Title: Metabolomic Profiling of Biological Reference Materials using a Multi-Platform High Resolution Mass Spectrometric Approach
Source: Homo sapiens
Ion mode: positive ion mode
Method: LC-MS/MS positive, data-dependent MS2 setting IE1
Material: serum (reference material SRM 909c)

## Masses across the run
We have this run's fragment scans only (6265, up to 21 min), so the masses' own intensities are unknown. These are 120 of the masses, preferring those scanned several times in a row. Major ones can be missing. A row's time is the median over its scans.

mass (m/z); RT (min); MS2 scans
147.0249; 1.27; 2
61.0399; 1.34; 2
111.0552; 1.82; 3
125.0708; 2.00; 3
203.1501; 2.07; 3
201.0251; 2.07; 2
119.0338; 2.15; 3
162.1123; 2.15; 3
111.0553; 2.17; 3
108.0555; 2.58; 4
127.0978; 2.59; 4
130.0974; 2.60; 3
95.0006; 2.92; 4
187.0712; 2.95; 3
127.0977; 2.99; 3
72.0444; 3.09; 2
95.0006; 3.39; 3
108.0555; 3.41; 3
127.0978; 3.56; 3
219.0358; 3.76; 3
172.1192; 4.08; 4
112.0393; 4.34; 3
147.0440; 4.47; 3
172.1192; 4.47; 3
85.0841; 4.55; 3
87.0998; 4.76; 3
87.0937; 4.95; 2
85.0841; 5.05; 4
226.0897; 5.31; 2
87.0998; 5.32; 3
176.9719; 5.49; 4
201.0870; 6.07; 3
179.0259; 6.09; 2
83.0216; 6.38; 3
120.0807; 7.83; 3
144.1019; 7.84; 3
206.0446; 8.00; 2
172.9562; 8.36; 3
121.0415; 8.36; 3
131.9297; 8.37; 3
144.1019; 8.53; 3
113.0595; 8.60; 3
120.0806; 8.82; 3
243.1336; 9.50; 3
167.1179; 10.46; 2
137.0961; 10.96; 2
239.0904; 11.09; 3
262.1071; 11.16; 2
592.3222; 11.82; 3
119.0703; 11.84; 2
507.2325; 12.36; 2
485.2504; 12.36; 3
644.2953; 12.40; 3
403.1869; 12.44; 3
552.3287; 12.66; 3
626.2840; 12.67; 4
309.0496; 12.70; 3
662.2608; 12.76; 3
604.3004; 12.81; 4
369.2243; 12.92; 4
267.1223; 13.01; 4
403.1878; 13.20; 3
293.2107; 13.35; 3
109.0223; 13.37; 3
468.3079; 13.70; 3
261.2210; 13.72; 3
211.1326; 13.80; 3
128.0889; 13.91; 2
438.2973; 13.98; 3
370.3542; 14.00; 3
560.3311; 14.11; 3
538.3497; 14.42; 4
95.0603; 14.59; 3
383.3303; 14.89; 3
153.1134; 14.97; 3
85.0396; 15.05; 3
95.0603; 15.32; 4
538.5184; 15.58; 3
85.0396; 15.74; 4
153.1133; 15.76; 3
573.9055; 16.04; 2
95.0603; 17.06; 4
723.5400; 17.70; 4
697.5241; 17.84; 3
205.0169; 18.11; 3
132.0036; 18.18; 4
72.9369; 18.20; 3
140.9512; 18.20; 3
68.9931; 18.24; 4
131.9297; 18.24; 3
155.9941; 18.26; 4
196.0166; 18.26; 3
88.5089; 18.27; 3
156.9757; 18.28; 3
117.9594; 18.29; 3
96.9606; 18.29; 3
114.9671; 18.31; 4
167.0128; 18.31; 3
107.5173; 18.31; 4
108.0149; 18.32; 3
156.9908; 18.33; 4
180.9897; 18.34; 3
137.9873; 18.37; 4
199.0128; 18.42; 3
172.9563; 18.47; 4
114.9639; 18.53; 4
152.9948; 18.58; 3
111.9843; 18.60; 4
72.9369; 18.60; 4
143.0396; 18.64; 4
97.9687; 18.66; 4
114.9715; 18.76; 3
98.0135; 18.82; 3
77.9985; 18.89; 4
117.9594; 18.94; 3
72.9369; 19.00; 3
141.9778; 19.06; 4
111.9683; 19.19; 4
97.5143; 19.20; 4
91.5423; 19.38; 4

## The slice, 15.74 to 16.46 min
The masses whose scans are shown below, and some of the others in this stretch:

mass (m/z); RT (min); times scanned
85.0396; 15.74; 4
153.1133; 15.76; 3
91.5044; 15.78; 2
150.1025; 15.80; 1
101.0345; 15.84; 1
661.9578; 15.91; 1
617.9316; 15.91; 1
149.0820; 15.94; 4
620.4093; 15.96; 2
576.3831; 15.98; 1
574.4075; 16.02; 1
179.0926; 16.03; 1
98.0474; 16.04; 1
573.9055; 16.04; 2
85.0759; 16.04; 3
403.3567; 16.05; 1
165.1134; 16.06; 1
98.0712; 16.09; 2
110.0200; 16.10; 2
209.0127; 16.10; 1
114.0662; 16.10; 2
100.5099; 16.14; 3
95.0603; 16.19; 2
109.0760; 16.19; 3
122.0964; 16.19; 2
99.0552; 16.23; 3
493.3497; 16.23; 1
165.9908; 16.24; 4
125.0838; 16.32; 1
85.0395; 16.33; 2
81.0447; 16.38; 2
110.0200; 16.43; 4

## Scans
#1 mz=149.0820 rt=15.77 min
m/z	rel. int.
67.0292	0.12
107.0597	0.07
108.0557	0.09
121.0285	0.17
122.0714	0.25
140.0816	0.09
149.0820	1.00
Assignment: The ion is C7H9N4+. (p = 1.00).
Peak assignments: m/z 149.0820 C7H9N4+ (precursor); m/z 122.0714 C6H8N3+ loss of HCN; m/z 108.0557 C5H6N3+ loss of C2H3N; m/z 107.0597 C6H7N2+ loss of CH2N2; m/z 67.0292 C3H3N2+ loss of C4H6N2

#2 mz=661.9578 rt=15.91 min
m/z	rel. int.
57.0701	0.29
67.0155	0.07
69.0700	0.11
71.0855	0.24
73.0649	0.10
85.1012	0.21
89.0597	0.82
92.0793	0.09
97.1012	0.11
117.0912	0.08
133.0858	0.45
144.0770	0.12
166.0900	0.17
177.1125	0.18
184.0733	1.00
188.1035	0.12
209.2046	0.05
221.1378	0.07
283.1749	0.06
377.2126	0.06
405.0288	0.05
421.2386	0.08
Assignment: Fragments with one fitting formula: 144.0770 C5H10N3O2+, 133.0858 C6H13O3+, 117.0912 C6H13O2+, 97.1012 C7H13+, 89.0597 C4H9O2+, 85.1012 C6H13+, 73.0649 C4H9O+, 71.0855 C5H11+, 69.0700 C5H9+, 57.0701 C4H9+. Possible markers: 133.0858 (polyethylene glycol unit), 89.0597 (polyethylene glycol unit). No confident formula. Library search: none.

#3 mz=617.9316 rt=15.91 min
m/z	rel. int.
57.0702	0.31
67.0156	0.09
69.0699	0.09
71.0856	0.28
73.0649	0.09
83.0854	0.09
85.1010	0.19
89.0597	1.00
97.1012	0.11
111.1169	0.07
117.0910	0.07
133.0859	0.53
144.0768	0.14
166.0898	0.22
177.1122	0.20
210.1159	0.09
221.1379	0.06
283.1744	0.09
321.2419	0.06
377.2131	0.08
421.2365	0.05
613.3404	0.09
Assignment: Fragments with one fitting formula: 144.0768 C5H10N3O2+, 133.0859 C6H13O3+, 117.0910 C6H13O2+, 111.1169 C8H15+, 97.1012 C7H13+, 89.0597 C4H9O2+, 85.1010 C6H13+, 83.0854 C6H11+, 73.0649 C4H9O+, 71.0856 C5H11+, 69.0699 C5H9+, 57.0702 C4H9+. Possible markers: 133.0859 (polyethylene glycol unit), 89.0597 (polyethylene glycol unit). No confident formula. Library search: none.

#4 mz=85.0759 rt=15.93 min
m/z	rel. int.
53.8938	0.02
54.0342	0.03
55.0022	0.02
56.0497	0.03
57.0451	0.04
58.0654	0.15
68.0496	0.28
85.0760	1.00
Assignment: The ion is C4H9N2+. (p = 1.00).
Peak assignments: m/z 85.0760 C4H9N2+ (precursor); m/z 68.0496 C4H6N+ loss of NH3; m/z 58.0654 C3H8N+ loss of HCN; m/z 57.0451 C2H5N2+ loss of C2H4; m/z 56.0497 C3H6N+ loss of CH3N; m/z 54.0342 C3H4N+ loss of CH5N

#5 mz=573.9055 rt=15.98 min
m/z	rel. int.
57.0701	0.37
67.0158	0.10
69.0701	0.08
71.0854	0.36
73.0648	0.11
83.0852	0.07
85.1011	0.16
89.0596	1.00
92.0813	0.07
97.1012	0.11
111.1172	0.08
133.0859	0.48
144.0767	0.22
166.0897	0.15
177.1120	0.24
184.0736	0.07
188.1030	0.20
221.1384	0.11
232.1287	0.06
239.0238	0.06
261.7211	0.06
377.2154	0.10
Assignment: Fragments with one fitting formula: 144.0767 C5H10N3O2+, 133.0859 C6H13O3+, 111.1172 C8H15+, 97.1012 C7H13+, 89.0596 C4H9O2+, 85.1011 C6H13+, 83.0852 C6H11+, 73.0648 C4H9O+, 71.0854 C5H11+, 69.0701 C5H9+, 57.0701 C4H9+. Possible markers: 133.0859 (polyethylene glycol unit), 89.0596 (polyethylene glycol unit). No confident formula. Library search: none.

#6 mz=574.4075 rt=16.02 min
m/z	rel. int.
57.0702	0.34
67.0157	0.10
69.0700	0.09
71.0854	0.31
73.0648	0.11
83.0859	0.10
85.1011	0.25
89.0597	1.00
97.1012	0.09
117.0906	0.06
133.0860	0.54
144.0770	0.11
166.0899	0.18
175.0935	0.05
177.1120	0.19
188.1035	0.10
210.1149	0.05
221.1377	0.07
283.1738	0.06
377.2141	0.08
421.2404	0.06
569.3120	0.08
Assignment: Fragments with one fitting formula: 144.0770 C5H10N3O2+, 133.0860 C6H13O3+, 117.0906 C6H13O2+, 97.1012 C7H13+, 89.0597 C4H9O2+, 85.1011 C6H13+, 83.0859 C6H11+, 73.0648 C4H9O+, 71.0854 C5H11+, 69.0700 C5H9+, 57.0702 C4H9+. Possible markers: 133.0860 (polyethylene glycol unit), 89.0597 (polyethylene glycol unit). No confident formula. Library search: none.

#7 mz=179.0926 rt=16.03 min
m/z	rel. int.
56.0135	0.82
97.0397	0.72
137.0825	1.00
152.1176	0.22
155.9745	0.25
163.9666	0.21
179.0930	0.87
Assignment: The ion is C8H11N4O+. (p = 0.98).
Peak assignments: m/z 179.0930 C8H11N4O+ (precursor); m/z 137.0825 C6H9N4+ loss of C2H2O; m/z 97.0397 C4H5N2O+ loss of C4H6N2; m/z 56.0135 C2H2NO+
Ranked candidates for C8H10N4O [M+H]+: 5-methyl-3-[(5-methylpyrazol-1-yl)methyl]-1,2,4-oxadiazole, Cc1nc(Cn2nccc2C)no1 (0.05); 5-methyl-3-[(4-methylpyrazol-1-yl)methyl]-1,2,4-oxadiazole, Cc1cnn(Cc2noc(C)n2)c1 (0.05); other (0.90)

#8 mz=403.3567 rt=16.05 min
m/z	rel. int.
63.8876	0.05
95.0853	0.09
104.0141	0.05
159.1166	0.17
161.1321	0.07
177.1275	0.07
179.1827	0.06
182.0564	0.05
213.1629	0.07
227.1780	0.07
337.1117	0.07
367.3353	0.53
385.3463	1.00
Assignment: Ion C27H47O2+, likely [M+H]+ of C27H46O2; structure open. (p = 0.85). Likely class: Steroids and steroid derivatives.
Peak assignments: m/z 385.3463 C27H45O+ loss of H2O; m/z 367.3353 C27H43+ loss of 2 H2O; m/z 213.1629 C16H21+; m/z 177.1275 C12H17O+; m/z 161.1321 C12H17+; m/z 159.1166 C12H15+; m/z 95.0853 C7H11+

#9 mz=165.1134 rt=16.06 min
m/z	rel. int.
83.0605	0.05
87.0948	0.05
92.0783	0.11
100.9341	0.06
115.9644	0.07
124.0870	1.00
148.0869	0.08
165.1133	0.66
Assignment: The ion is C8H13N4+. (p = 1.00).
Peak assignments: m/z 165.1133 C8H13N4+ (precursor); m/z 148.0869 C8H10N3+ loss of NH3; m/z 124.0870 C6H10N3+ loss of C2H3N; m/z 83.0605 C4H7N2+ loss of C4H6N2

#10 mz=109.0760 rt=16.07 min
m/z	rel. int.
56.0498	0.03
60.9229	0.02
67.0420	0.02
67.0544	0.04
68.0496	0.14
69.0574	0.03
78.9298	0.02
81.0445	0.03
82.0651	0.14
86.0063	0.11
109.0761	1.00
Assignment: The ion is C6H9N2+. (p = 1.00). Likely class: Diazines.
Peak assignments: m/z 109.0761 C6H9N2+ (precursor); m/z 82.0651 C5H8N+ loss of HCN; m/z 81.0445 C4H5N2+ loss of C2H4; m/z 68.0496 C4H6N+ loss of C2H3N; m/z 67.0544 C5H7+ loss of CH2N2; m/z 56.0498 C3H6N+ loss of C3H3N

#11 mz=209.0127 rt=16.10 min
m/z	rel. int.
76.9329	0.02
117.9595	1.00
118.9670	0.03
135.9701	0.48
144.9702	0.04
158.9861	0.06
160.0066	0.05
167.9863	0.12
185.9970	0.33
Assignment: Likely inorganic or metal-containing ion. (p = 0.80)

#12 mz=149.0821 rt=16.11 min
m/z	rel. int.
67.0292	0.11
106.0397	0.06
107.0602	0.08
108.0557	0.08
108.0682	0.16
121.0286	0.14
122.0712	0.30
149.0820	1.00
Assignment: Ion C7H9N4+, likely [M+H]+ of C7H8N4; structure open. (p = 0.84).
Peak assignments: m/z 149.0820 C7H9N4+ (precursor); m/z 122.0712 C6H8N3+ loss of HCN; m/z 108.0682 C6H8N2+•; m/z 108.0557 C5H6N3+ loss of C2H3N; m/z 107.0602 C6H7N2+ loss of CH2N2; m/z 106.0397 C5H4N3+ loss of C2H5N; m/z 67.0292 C3H3N2+ loss of C4H6N2
Ranked candidates for C7H8N4 [M+H]+: (2,6-dimethylpyrimidin-4-yl)cyanamide, Cc1cc(NC#N)nc(C)n1 (0.14); 5,7-dimethyl-[1,2,4]triazolo[1,5-a]pyrimidine, Cc1cc(C)n2ncnc2n1 (0.10); 5,7-dimethyl-[1,2,4]triazolo[4,3-c]pyrimidine, Cc1cc2nncn2c(C)n1 (0.05); 5,7-Dimethyl-[1,2,4]triazolo[4,3-a]pyrimidine, Cc1cc(C)n2cnnc2n1 (0.03); other (0.68)

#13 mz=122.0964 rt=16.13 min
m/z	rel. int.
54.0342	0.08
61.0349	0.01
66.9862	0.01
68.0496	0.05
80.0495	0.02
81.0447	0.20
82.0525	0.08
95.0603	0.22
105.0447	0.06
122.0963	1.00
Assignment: Ion C8H12N+, likely [M+H]+ of C8H11N; structure open.

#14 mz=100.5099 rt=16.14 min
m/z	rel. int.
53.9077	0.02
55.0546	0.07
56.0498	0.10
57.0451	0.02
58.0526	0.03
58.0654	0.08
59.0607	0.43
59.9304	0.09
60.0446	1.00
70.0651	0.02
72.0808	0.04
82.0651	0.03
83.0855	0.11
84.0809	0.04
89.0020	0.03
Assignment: No confident formula. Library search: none.

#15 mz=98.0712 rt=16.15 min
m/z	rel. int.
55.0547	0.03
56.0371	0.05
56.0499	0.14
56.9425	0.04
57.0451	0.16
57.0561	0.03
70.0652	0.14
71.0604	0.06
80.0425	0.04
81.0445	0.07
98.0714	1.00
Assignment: The ion is C4H8N3+. (p = 1.00).
Peak assignments: m/z 98.0714 C4H8N3+ (precursor); m/z 81.0445 C4H5N2+ loss of NH3; m/z 71.0604 C3H7N2+ loss of HCN; m/z 57.0451 C2H5N2+ loss of C2H3N; m/z 56.0499 C3H6N+ loss of CH2N2

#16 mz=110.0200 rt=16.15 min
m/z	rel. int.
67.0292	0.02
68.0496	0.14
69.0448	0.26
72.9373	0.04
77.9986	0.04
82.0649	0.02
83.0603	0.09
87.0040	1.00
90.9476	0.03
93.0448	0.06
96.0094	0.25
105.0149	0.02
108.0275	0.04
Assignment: Likely inorganic or metal-containing ion. This scan alone may not settle the call. (p = 0.90)

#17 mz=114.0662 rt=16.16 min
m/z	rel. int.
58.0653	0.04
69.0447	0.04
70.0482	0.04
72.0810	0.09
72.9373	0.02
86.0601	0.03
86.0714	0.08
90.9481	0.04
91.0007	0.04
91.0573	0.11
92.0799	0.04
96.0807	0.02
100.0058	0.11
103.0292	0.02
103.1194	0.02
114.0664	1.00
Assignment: The ion is C4H8N3O+. This scan alone may not settle the call.

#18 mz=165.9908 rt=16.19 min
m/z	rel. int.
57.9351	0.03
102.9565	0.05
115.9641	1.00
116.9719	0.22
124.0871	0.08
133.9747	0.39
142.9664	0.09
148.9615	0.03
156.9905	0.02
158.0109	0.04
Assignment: Likely inorganic or metal-containing ion. (p = 0.80)

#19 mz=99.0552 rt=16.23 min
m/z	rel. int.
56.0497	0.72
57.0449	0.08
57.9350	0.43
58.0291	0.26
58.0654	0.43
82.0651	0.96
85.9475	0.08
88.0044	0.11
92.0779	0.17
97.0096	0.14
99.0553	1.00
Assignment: Ion C4H7N2O+, likely [M+H]+ of C4H6N2O; structure open.

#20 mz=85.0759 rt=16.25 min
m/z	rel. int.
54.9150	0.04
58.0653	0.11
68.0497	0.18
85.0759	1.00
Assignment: Ion C4H9N2+, likely [M+H]+ of C4H8N2; structure open. (p = 0.82).
Peak assignments: m/z 85.0759 C4H9N2+ (precursor); m/z 68.0497 C4H6N+ loss of NH3; m/z 58.0653 C3H8N+ loss of HCN
Ranked candidates for C4H8N2 [M+H]+: 4-aminobutanenitrile, N#CCCCN (0.06); 2-amino-2-methylpropanenitrile, CC(C)(N)C#N (0.05); other (0.89)

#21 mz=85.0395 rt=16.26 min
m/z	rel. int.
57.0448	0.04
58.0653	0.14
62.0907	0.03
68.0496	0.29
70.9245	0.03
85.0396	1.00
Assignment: Ion C3H5N2O+, likely [M+H]+ of C3H4N2O; structure open.

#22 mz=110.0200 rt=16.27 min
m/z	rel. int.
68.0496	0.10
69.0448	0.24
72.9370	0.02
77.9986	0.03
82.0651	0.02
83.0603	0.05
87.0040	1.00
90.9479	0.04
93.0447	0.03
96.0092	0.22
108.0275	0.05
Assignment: Likely inorganic or metal-containing ion. This scan alone may not settle the call. (p = 0.90)

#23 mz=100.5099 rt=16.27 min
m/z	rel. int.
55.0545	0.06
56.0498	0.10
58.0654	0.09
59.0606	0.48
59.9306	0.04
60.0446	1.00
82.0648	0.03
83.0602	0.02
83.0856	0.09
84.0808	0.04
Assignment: No confident formula. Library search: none.

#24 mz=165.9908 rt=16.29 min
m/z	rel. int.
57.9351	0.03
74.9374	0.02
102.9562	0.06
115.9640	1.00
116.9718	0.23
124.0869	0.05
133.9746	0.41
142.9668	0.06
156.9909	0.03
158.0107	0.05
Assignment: Likely inorganic or metal-containing ion. (p = 0.80)

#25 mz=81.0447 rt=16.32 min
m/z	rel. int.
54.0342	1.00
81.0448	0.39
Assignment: Ion C4H5N2+, likely [M+H]+ of C4H4N2; structure open. This scan alone may not settle the call. (p = 0.87).
Peak assignments: m/z 81.0448 C4H5N2+ (precursor); m/z 54.0342 C3H4N+ loss of HCN

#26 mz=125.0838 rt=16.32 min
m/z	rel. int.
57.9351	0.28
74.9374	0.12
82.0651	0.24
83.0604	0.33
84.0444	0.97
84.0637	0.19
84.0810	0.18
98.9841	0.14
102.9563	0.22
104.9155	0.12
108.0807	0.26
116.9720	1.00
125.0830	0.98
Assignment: Fragments with one fitting formula: 108.0807 C7H10N+, 84.0810 C5H10N+, 84.0444 C4H6NO+, 83.0604 C4H7N2+, 82.0651 C5H8N+. Possible markers: 84.0810 (lysine or pipecolate immonium), 84.0444 (glutamate or glutamine fragment). No confident formula. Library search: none.

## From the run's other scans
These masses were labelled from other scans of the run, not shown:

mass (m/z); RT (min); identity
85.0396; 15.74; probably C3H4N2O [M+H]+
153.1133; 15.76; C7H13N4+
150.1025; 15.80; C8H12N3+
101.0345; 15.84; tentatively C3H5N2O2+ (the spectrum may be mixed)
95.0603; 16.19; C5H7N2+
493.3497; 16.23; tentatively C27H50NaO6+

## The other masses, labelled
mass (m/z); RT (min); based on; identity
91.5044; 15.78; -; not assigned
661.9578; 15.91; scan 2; not assigned
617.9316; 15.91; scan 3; not assigned
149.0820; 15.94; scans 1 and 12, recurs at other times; probably C7H8N4 [M+H]+ (perhaps background, or a peak's tail)
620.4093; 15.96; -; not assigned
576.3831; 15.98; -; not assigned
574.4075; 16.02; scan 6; not assigned
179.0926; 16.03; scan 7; C8H11N4O+
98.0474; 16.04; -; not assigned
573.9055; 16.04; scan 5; not assigned
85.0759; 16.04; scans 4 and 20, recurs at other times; probably C4H8N2 [M+H]+ (perhaps background, or a peak's tail)
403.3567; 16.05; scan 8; probably C27H46O2 [M+H]+
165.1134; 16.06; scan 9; C8H13N4+
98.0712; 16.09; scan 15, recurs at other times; C4H8N3+ (perhaps background, or a peak's tail)
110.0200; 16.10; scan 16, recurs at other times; probably an inorganic or metal-containing ion (perhaps background, or a peak's tail)
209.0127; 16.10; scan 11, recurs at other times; probably an inorganic or metal-containing ion (perhaps background, or a peak's tail)
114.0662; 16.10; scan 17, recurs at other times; probably C4H8N3O+ (perhaps background, or a peak's tail)
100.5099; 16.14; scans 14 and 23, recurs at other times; not assigned (perhaps background, or a peak's tail)
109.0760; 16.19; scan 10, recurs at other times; C6H9N2+ (perhaps background, or a peak's tail)
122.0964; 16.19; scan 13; probably C8H11N [M+H]+
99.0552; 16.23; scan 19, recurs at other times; probably C4H6N2O [M+H]+ (perhaps background, or a peak's tail)
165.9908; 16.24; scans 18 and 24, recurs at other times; probably an inorganic or metal-containing ion (perhaps background, or a peak's tail)
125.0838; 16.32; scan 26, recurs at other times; not assigned (perhaps background, or a peak's tail)
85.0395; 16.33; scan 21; probably C3H4N2O [M+H]+
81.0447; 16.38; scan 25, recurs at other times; probably C4H4N2 [M+H]+ (perhaps background, or a peak's tail)
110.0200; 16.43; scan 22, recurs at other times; probably an inorganic or metal-containing ion (perhaps background, or a peak's tail)